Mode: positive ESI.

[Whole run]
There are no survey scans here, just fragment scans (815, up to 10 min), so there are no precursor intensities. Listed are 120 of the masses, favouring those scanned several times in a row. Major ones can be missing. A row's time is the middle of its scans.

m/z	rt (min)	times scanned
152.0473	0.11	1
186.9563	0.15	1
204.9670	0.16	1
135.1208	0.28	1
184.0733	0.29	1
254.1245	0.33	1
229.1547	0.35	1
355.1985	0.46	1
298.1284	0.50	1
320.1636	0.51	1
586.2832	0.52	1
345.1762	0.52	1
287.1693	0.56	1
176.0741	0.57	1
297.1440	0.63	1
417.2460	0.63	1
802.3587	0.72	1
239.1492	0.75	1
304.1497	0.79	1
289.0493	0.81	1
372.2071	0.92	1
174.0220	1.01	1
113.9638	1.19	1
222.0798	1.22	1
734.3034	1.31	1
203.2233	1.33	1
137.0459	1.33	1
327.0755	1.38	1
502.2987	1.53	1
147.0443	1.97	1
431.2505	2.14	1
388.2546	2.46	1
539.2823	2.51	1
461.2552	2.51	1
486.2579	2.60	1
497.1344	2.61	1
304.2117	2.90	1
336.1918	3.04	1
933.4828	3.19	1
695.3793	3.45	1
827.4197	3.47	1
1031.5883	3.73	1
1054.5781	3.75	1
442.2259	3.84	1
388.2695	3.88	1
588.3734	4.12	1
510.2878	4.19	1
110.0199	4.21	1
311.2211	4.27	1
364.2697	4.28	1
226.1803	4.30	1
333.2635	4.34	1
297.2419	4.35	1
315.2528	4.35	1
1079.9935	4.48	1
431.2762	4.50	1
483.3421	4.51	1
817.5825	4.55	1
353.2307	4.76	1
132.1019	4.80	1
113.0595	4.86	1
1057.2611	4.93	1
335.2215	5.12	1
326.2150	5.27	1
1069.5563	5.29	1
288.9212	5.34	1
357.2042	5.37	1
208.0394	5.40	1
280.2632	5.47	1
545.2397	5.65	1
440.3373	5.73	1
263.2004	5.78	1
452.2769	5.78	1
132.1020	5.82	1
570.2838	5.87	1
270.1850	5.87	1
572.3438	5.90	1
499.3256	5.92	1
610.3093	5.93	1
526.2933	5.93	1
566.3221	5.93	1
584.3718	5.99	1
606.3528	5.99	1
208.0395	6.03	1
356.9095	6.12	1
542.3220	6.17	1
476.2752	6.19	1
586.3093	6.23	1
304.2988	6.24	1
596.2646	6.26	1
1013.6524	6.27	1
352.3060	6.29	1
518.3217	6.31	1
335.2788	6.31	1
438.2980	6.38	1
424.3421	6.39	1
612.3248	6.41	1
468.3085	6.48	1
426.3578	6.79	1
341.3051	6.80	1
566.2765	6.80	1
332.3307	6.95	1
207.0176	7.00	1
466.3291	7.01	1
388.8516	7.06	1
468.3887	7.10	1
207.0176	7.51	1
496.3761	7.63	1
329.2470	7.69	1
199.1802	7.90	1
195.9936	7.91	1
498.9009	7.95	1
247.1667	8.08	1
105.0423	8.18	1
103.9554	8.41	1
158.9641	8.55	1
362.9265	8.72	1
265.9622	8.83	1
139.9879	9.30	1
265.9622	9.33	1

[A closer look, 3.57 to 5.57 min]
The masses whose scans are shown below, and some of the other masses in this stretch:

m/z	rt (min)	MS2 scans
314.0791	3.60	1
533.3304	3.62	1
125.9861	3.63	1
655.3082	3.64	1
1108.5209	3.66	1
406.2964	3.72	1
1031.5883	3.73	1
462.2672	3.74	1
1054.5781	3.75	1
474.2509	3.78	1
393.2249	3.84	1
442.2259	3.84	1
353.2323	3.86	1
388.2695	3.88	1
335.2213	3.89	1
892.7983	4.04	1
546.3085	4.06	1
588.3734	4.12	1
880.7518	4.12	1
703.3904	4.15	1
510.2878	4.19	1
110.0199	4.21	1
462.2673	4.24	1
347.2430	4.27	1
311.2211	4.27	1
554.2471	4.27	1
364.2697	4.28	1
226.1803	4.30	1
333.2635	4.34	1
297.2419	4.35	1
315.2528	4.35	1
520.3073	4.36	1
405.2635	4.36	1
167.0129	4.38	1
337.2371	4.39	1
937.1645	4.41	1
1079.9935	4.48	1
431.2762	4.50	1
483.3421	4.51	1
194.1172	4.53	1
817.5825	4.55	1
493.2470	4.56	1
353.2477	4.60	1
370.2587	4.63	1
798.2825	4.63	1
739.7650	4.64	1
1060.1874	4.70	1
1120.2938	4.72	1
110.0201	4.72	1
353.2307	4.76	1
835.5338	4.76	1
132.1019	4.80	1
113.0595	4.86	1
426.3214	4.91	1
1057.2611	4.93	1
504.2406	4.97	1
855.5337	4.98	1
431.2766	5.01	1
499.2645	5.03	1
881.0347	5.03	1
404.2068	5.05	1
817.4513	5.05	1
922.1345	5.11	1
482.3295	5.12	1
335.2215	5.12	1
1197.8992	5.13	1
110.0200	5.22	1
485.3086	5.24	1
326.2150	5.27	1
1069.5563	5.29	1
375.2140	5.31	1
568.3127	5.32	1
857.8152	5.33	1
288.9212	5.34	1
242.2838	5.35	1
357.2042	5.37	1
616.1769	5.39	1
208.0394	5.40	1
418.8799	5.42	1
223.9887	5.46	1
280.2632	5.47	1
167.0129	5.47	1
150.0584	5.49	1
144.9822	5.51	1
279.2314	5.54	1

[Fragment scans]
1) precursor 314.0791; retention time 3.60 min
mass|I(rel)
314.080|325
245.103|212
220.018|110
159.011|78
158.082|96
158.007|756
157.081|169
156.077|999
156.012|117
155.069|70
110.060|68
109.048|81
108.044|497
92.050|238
Low-mass fragments fit 156.077 C6H10N3O2+, 110.060 C6H8NO+, 108.044 C6H6NO+, 92.050 C6H6N+.

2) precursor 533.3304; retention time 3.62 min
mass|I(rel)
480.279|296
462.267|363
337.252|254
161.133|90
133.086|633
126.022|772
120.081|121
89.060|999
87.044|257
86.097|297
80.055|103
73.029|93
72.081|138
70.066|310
Tentative composition C26H46N4NaO6+. This ion alone may not settle the call.
Fragment ions: 337.252: C24H33O+; 161.133: C12H17+; 120.081: C8H10N+; 87.044: C4H7O2+; 86.097: C5H12N+; 73.029: C3H5O2+; 72.081: C4H10N+; 70.066: C4H8N+

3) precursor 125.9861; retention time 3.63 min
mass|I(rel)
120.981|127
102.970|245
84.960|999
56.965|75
Reads as calcium adduct ion (CaC3H4NO2+).

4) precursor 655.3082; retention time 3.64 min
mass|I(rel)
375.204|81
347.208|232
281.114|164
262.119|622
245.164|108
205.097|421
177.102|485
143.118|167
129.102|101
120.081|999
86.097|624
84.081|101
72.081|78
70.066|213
Tentatively CC(C)CC(NC(=O)CNC(=O)C(Cc1ccccc1)NC(=O)CN)C(=O)NC(Cc1ccccc1)C(=O)NC(CC(=O)O)C(=O)O or a related isomer (C32H42N6O9, [M+H]+).
Candidates for C32H42N6O9 [M+H]+, with the chance of each: CC(C)CC(NC(=O)CNC(=O)C(Cc1ccccc1)NC(=O)CN)C(=O)NC(Cc1ccccc1)C(=O)NC(CC(=O)O)C(=O)O: 0.35; CCC(C)C(NC(=O)CNC(=O)C(Cc1ccccc1)NC(=O)CN)C(=O)NC(Cc1ccccc1)C(=O)NC(CC(=O)O)C(=O)O (in silico): 0.03; none of these: 0.62
Fragment ions: 347.208: C18H27N4O3+; 281.114: C13H17N2O5+; 262.119: C13H16N3O3+; 205.097: C11H13N2O2+; 177.102: C10H13N2O+; 143.118: C7H15N2O+; 129.102: C6H13N2O+; 120.081: C8H10N+; 86.097: C5H12N+; 84.081: C5H10N+; 72.081: C4H10N+; 70.066: C4H8N+

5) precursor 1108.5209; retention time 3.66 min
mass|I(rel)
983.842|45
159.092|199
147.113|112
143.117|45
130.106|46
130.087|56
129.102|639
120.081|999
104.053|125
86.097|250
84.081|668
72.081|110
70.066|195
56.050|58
Low-mass fragments fit 159.092 C10H11N2+, 147.113 C6H15N2O2+, 130.087 C6H12NO2+, 129.102 C6H13N2O+, 120.081 C8H10N+, 86.097 C5H12N+, 84.081 C5H10N+, 72.081 C4H10N+, 70.066 C4H8N+, 56.050 C3H6N+.

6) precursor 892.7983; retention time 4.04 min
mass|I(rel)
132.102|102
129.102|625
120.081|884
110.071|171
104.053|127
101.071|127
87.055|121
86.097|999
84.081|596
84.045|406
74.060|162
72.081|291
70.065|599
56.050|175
Low-mass fragments fit 132.102 C6H14NO2+, 129.102 C6H13N2O+, 120.081 C8H10N+, 110.071 C5H8N3+, 101.071 C4H9N2O+, 87.055 C3H7N2O+, 86.097 C5H12N+, 84.081 C5H10N+, 84.045 C4H6NO+, 74.060 C3H8NO+, 72.081 C4H10N+, 70.065 C4H8N+, 56.050 C3H6N+.

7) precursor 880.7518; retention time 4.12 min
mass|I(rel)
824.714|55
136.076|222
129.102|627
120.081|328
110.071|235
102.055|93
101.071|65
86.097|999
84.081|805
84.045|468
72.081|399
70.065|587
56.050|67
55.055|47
Low-mass fragments fit 136.076 C8H10NO+, 129.102 C6H13N2O+, 120.081 C8H10N+, 110.071 C5H8N3+, 102.055 C4H8NO2+, 101.071 C4H9N2O+, 86.097 C5H12N+, 84.081 C5H10N+, 84.045 C4H6NO+, 72.081 C4H10N+, 70.065 C4H8N+, 56.050 C3H6N+.

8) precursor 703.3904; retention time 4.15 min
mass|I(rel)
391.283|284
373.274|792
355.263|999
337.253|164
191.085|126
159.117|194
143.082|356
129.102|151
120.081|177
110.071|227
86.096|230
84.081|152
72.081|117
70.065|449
Low-mass fragments fit 159.117 C12H15+, 143.082 C6H11N2O2+, 129.102 C6H13N2O+, 120.081 C8H10N+, 110.071 C5H8N3+, 86.096 C5H12N+, 84.081 C5H10N+, 72.081 C4H10N+, 70.065 C4H8N+.

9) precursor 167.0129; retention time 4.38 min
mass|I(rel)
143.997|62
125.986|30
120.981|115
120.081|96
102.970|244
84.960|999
Reads as calcium adduct ion (CaC5H7N2O2+).

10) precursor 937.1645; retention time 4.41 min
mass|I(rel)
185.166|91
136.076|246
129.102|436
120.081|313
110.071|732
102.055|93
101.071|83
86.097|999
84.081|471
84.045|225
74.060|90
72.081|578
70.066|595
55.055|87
Low-mass fragments fit 136.076 C8H10NO+, 129.102 C6H13N2O+, 120.081 C8H10N+, 110.071 C5H8N3+, 102.055 C4H8NO2+, 101.071 C4H9N2O+, 86.097 C5H12N+, 84.081 C5H10N+, 84.045 C4H6NO+, 74.060 C3H8NO+, 72.081 C4H10N+, 70.066 C4H8N+, 55.055 C4H7+.

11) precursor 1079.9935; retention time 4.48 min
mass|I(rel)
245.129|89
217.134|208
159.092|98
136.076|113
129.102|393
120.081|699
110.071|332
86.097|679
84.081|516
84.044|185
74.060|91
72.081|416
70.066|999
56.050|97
Low-mass fragments fit 159.092 C10H11N2+, 136.076 C8H10NO+, 129.102 C6H13N2O+, 120.081 C8H10N+, 110.071 C5H8N3+, 86.097 C5H12N+, 84.081 C5H10N+, 84.044 C4H6NO+, 74.060 C3H8NO+, 72.081 C4H10N+, 70.066 C4H8N+, 56.050 C3H6N+.

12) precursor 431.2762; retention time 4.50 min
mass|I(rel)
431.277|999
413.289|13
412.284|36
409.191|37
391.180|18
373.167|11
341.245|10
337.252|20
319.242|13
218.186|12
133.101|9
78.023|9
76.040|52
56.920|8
The ion is C24H40NaO5+. A better scan would help confirm this.

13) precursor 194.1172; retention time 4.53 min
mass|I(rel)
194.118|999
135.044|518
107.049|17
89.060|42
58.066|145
Tentatively (4-carboxyphenyl)methyl-trimethylazanium, C[N+](C)(C)Cc1ccc(C(=O)O)cc1 (C11H16NO2, [M]+).
Candidates for C11H16NO2 [M]+, with the chance of each: (4-carboxyphenyl)methyl-trimethylazanium, C[N+](C)(C)Cc1ccc(C(=O)O)cc1: 0.58; (3-carboxyphenyl)methyl-trimethylazanium, C[N+](C)(C)Cc1cccc(C(=O)O)c1: 0.06; none of these: 0.36
Fragment ions: 194.118: C11H16NO2+ (precursor); 135.044: C8H7O2+ (loss of C3H9N); 58.066: C3H8N+ (loss of C8H8O2)

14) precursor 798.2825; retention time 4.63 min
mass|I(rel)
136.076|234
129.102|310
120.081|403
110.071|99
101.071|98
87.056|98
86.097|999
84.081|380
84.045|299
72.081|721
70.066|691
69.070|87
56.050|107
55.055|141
Low-mass fragments fit 136.076 C8H10NO+, 129.102 C6H13N2O+, 120.081 C8H10N+, 110.071 C5H8N3+, 101.071 C4H9N2O+, 87.056 C3H7N2O+, 86.097 C5H12N+, 84.081 C5H10N+, 84.045 C4H6NO+, 72.081 C4H10N+, 70.066 C4H8N+, 69.070 C5H9+, 56.050 C3H6N+, 55.055 C4H7+.

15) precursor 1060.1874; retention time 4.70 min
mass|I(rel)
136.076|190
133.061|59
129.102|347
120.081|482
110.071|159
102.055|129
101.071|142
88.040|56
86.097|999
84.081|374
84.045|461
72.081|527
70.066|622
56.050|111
Low-mass fragments fit 136.076 C8H10NO+, 129.102 C6H13N2O+, 120.081 C8H10N+, 110.071 C5H8N3+, 102.055 C4H8NO2+, 101.071 C4H9N2O+, 88.040 C3H6NO2+, 86.097 C5H12N+, 84.081 C5H10N+, 84.045 C4H6NO+, 72.081 C4H10N+, 70.066 C4H8N+, 56.050 C3H6N+.

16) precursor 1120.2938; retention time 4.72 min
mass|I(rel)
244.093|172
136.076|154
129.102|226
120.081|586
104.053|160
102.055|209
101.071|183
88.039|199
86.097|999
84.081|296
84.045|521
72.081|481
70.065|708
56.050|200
Low-mass fragments fit 136.076 C8H10NO+, 129.102 C6H13N2O+, 120.081 C8H10N+, 102.055 C4H8NO2+, 101.071 C4H9N2O+, 88.039 C3H6NO2+, 86.097 C5H12N+, 84.081 C5H10N+, 84.045 C4H6NO+, 72.081 C4H10N+, 70.065 C4H8N+, 56.050 C3H6N+.

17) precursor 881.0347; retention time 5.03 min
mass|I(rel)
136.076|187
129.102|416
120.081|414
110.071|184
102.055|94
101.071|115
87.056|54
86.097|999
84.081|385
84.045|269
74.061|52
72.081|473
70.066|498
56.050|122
Low-mass fragments fit 136.076 C8H10NO+, 129.102 C6H13N2O+, 120.081 C8H10N+, 110.071 C5H8N3+, 102.055 C4H8NO2+, 101.071 C4H9N2O+, 87.056 C3H7N2O+, 86.097 C5H12N+, 84.081 C5H10N+, 84.045 C4H6NO+, 74.061 C3H8NO+, 72.081 C4H10N+, 70.066 C4H8N+, 56.050 C3H6N+.

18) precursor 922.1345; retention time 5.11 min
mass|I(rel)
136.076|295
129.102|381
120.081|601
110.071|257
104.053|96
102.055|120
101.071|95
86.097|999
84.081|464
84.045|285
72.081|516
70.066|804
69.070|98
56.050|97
Low-mass fragments fit 136.076 C8H10NO+, 129.102 C6H13N2O+, 120.081 C8H10N+, 110.071 C5H8N3+, 102.055 C4H8NO2+, 101.071 C4H9N2O+, 86.097 C5H12N+, 84.081 C5H10N+, 84.045 C4H6NO+, 72.081 C4H10N+, 70.066 C4H8N+, 69.070 C5H9+, 56.050 C3H6N+.

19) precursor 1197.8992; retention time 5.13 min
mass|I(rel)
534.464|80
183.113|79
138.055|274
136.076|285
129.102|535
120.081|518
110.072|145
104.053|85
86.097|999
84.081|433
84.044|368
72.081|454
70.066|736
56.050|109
Low-mass fragments fit 138.055 C7H8NO2+, 136.076 C8H10NO+, 129.102 C6H13N2O+, 120.081 C8H10N+, 110.072 C5H8N3+, 86.097 C5H12N+, 84.081 C5H10N+, 84.044 C4H6NO+, 72.081 C4H10N+, 70.066 C4H8N+, 56.050 C3H6N+.

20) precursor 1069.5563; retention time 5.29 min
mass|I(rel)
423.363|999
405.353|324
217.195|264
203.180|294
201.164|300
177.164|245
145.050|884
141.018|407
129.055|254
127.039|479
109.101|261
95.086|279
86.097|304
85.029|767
Low-mass fragments fit 145.050 C6H9O4+, 141.018 C6H5O4+, 129.055 C6H9O3+, 127.039 C6H7O3+, 109.101 C8H13+, 95.086 C7H11+, 86.097 C5H12N+, 85.029 C4H5O2+.

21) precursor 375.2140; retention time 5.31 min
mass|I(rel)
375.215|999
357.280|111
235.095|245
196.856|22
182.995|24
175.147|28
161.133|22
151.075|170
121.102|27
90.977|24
C20H32NaO5+; most likely C20H32O5 as [M+Na]+. No structure assigned.
Candidates for C20H32O5 [M+Na]+, with the chance of each: Thromboxane A2, CCCCCC(O)C=CC1OC2CC(O2)C1CC=CCCCC(=O)O: 0.25; none of these: 0.75
Fragment ions: 375.215: C20H32NaO5+ (precursor); 235.095: C11H16NaO4+ (loss of C9H16O); 161.133: C12H17+; 151.075: C9H11O2+; 121.102: C9H13+

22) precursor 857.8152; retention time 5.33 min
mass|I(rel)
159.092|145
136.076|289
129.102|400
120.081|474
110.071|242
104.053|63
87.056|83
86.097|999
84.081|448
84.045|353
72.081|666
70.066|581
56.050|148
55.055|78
Low-mass fragments fit 159.092 C10H11N2+, 136.076 C8H10NO+, 129.102 C6H13N2O+, 120.081 C8H10N+, 110.071 C5H8N3+, 87.056 C3H7N2O+, 86.097 C5H12N+, 84.081 C5H10N+, 84.045 C4H6NO+, 72.081 C4H10N+, 70.066 C4H8N+, 56.050 C3H6N+, 55.055 C4H7+.

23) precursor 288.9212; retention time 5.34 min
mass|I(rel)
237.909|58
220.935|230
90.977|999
Reads as inorganic or metal-containing ion.

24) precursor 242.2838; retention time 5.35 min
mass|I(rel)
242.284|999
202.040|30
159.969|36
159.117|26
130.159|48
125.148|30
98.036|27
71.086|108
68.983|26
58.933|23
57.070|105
The ion is C16H36N+. A better scan would help confirm this.
Fragment ions: 242.284: C16H36N+ (precursor); 130.159: C8H20N+ (loss of C8H16); 71.086: C5H11+ (loss of C11H25N); 57.070: C4H9+ (loss of C12H27N)

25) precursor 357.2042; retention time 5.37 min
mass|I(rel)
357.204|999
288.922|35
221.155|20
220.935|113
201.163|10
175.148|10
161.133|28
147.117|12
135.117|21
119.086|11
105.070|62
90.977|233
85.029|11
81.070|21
Tentative composition C20H30NaO4+.

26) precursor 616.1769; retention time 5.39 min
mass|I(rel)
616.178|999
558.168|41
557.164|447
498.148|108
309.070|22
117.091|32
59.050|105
Low-mass fragments fit 117.091 C6H13O2+, 59.050 C3H7O+.

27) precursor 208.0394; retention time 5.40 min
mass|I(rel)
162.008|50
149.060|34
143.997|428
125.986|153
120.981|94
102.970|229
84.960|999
Reads as calcium adduct ion (CaC7H10N3O2+).

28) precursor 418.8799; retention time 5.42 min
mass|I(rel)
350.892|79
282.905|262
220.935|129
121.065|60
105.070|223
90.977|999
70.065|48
Reads as inorganic or metal-containing ion.

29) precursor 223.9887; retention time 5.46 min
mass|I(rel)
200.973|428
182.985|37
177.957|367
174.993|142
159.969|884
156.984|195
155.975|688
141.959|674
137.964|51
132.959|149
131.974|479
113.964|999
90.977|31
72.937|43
Reads as inorganic or metal-containing ion.

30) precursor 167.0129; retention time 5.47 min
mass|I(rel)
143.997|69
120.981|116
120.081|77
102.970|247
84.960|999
Reads as inorganic or metal-containing ion.

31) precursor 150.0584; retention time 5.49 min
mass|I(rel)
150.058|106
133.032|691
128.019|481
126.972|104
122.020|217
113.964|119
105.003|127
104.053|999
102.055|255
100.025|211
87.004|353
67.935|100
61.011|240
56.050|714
Likely Methionine, CSCCC(N)C(=O)O (C5H11NO2S, [M+H]+).
Candidates for C5H11NO2S [M+H]+, with the chance of each: Methionine, CSCCC(N)C(=O)O: 0.75; none of these: 0.25
Fragment ions: 150.058: C5H12NO2S+ (precursor); 133.032: C5H9O2S+ (loss of NH3); 104.053: C4H10NS+ (loss of CH2O2); 102.055: C4H8NO2+ (loss of CH4S); 61.011: C2H5S+ (loss of C3H7NO2); 56.050: C3H6N+ (loss of C2H6O2S)

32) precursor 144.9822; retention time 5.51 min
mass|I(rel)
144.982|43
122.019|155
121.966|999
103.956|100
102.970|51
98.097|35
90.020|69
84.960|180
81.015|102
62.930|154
Reads as inorganic or metal-containing ion.

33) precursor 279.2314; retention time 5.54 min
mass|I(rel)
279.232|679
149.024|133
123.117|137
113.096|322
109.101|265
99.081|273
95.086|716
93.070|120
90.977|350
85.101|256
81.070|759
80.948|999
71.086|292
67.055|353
Tentative composition C18H31O2+.
Fragment ions: 279.232: C18H31O2+ (precursor); 123.117: C9H15+ (loss of C9H16O2); 113.096: C7H13O+ (loss of C11H18O); 109.101: C8H13+ (loss of C10H18O2); 99.081: C6H11O+ (loss of C12H20O); 95.086: C7H11+ (loss of C11H20O2); 93.070: C7H9+ (loss of C11H22O2); 85.101: C6H13+ (loss of C12H18O2); 81.070: C6H9+ (loss of C12H22O2); 71.086: C5H11+; 67.055: C5H7+

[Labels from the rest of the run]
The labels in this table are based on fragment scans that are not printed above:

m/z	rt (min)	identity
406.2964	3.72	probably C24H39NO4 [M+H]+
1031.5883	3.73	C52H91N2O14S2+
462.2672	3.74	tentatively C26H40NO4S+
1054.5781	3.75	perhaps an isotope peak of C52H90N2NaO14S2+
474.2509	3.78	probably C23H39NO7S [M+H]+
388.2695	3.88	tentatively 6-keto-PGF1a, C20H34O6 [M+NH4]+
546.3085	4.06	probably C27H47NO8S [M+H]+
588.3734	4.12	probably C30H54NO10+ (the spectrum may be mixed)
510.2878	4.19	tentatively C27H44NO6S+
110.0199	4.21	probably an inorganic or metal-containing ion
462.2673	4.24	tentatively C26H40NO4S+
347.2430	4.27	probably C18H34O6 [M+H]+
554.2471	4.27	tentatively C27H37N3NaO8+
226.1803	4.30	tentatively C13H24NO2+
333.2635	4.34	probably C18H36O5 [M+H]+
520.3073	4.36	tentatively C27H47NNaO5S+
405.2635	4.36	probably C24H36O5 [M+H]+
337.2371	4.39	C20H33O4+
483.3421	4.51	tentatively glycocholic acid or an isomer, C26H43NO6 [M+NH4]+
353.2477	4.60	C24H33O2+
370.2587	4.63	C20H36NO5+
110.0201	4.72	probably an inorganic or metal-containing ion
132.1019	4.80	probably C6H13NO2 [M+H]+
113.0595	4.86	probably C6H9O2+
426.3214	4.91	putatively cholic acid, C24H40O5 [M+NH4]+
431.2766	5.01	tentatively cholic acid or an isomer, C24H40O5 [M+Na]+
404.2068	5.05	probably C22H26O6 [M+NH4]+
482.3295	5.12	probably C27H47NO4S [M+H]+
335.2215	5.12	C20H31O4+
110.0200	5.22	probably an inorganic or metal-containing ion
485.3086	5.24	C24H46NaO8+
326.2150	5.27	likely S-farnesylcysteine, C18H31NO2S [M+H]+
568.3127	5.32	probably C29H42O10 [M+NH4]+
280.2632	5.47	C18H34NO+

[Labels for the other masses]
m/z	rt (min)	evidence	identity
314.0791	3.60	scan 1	unlabelled
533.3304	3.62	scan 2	tentatively C26H46N4NaO6+
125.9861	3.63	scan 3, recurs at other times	probably a calcium adduct ion (perhaps background, or a peak's tail)
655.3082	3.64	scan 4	tentatively CC(C)CC(NC(=O)CNC(=O)C(Cc1ccccc1)NC(=O)CN)C(=O)NC(Cc1ccccc1)C(=O)NC(CC(=O)O)C(=O)O or an isomer, C32H42N6O9 [M+H]+
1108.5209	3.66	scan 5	unlabelled
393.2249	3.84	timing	probably [M+Na]+ of the molecule that gives 388.2695 (tentatively 6-keto-PGF1a)
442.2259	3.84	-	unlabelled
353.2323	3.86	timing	probably [M+H-H2O]+ of the molecule that gives 388.2695 (tentatively 6-keto-PGF1a)
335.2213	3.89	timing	probably [M+H-2H2O]+ of the molecule that gives 388.2695 (tentatively 6-keto-PGF1a)
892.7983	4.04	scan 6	unlabelled
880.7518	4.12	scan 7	unlabelled
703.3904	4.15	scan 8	unlabelled
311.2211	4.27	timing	probably [M+H-2H2O]+ of the molecule that gives 347.2430 (C18H34O6)
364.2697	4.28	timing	probably [M+NH4]+ of the molecule that gives 347.2430 (C18H34O6)
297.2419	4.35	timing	probably [M+H-2H2O]+ of the molecule that gives 333.2635 (C18H36O5)
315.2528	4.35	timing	probably [M+H-H2O]+ of the molecule that gives 333.2635 (C18H36O5)
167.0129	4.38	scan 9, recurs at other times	probably a calcium adduct ion (perhaps background, or a peak's tail)
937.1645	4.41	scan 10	unlabelled
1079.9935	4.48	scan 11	unlabelled
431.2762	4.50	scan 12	probably C24H40NaO5+
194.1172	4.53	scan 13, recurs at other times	tentatively (4-carboxyphenyl)methyl-trimethylazanium, C11H16NO2 [M]+, usually a lab contaminant (perhaps background, or a peak's tail)
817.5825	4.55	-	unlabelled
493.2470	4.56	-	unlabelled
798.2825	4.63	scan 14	unlabelled
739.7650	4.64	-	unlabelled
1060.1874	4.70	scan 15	unlabelled
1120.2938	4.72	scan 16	unlabelled
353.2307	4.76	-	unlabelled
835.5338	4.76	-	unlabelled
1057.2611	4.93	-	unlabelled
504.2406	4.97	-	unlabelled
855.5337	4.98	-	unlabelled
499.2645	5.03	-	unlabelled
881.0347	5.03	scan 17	unlabelled
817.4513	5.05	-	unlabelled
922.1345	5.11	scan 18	unlabelled
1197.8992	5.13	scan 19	unlabelled
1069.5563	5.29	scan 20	unlabelled
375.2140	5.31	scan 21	probably C20H32O5 [M+Na]+
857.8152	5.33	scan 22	unlabelled
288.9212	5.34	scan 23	probably an inorganic or metal-containing ion
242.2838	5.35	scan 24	probably C16H36N+
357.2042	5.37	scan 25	tentatively C20H30NaO4+
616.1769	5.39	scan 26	unlabelled
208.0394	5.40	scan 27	probably a calcium adduct ion
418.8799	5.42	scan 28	probably an inorganic or metal-containing ion
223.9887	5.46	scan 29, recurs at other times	probably an inorganic or metal-containing ion (perhaps background, or a peak's tail)
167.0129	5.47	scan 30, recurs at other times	probably an inorganic or metal-containing ion (perhaps background, or a peak's tail)
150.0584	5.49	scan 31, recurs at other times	likely Methionine, C5H11NO2S [M+H]+ (perhaps background, or a peak's tail)
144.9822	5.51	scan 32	probably an inorganic or metal-containing ion
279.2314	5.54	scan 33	tentatively C18H31O2+

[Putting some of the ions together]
- At 3.88 min, 4 masses probably come from one molecule, tentatively 6-keto-PGF1a (C20H34O6): 388.2695 [M+NH4]+, 393.2249 [M+Na]+, 353.2323 [M+H-H2O]+ and 335.2213 [M+H-2H2O]+.
- At 4.27 min, 3 masses probably come from one molecule, C18H34O6: 347.2430 [M+H]+, 364.2697 [M+NH4]+ and 311.2211 [M+H-2H2O]+.
- At 4.34 min, 3 masses probably come from one molecule, C18H36O5: 333.2635 [M+H]+, 315.2528 [M+H-H2O]+ and 297.2419 [M+H-2H2O]+.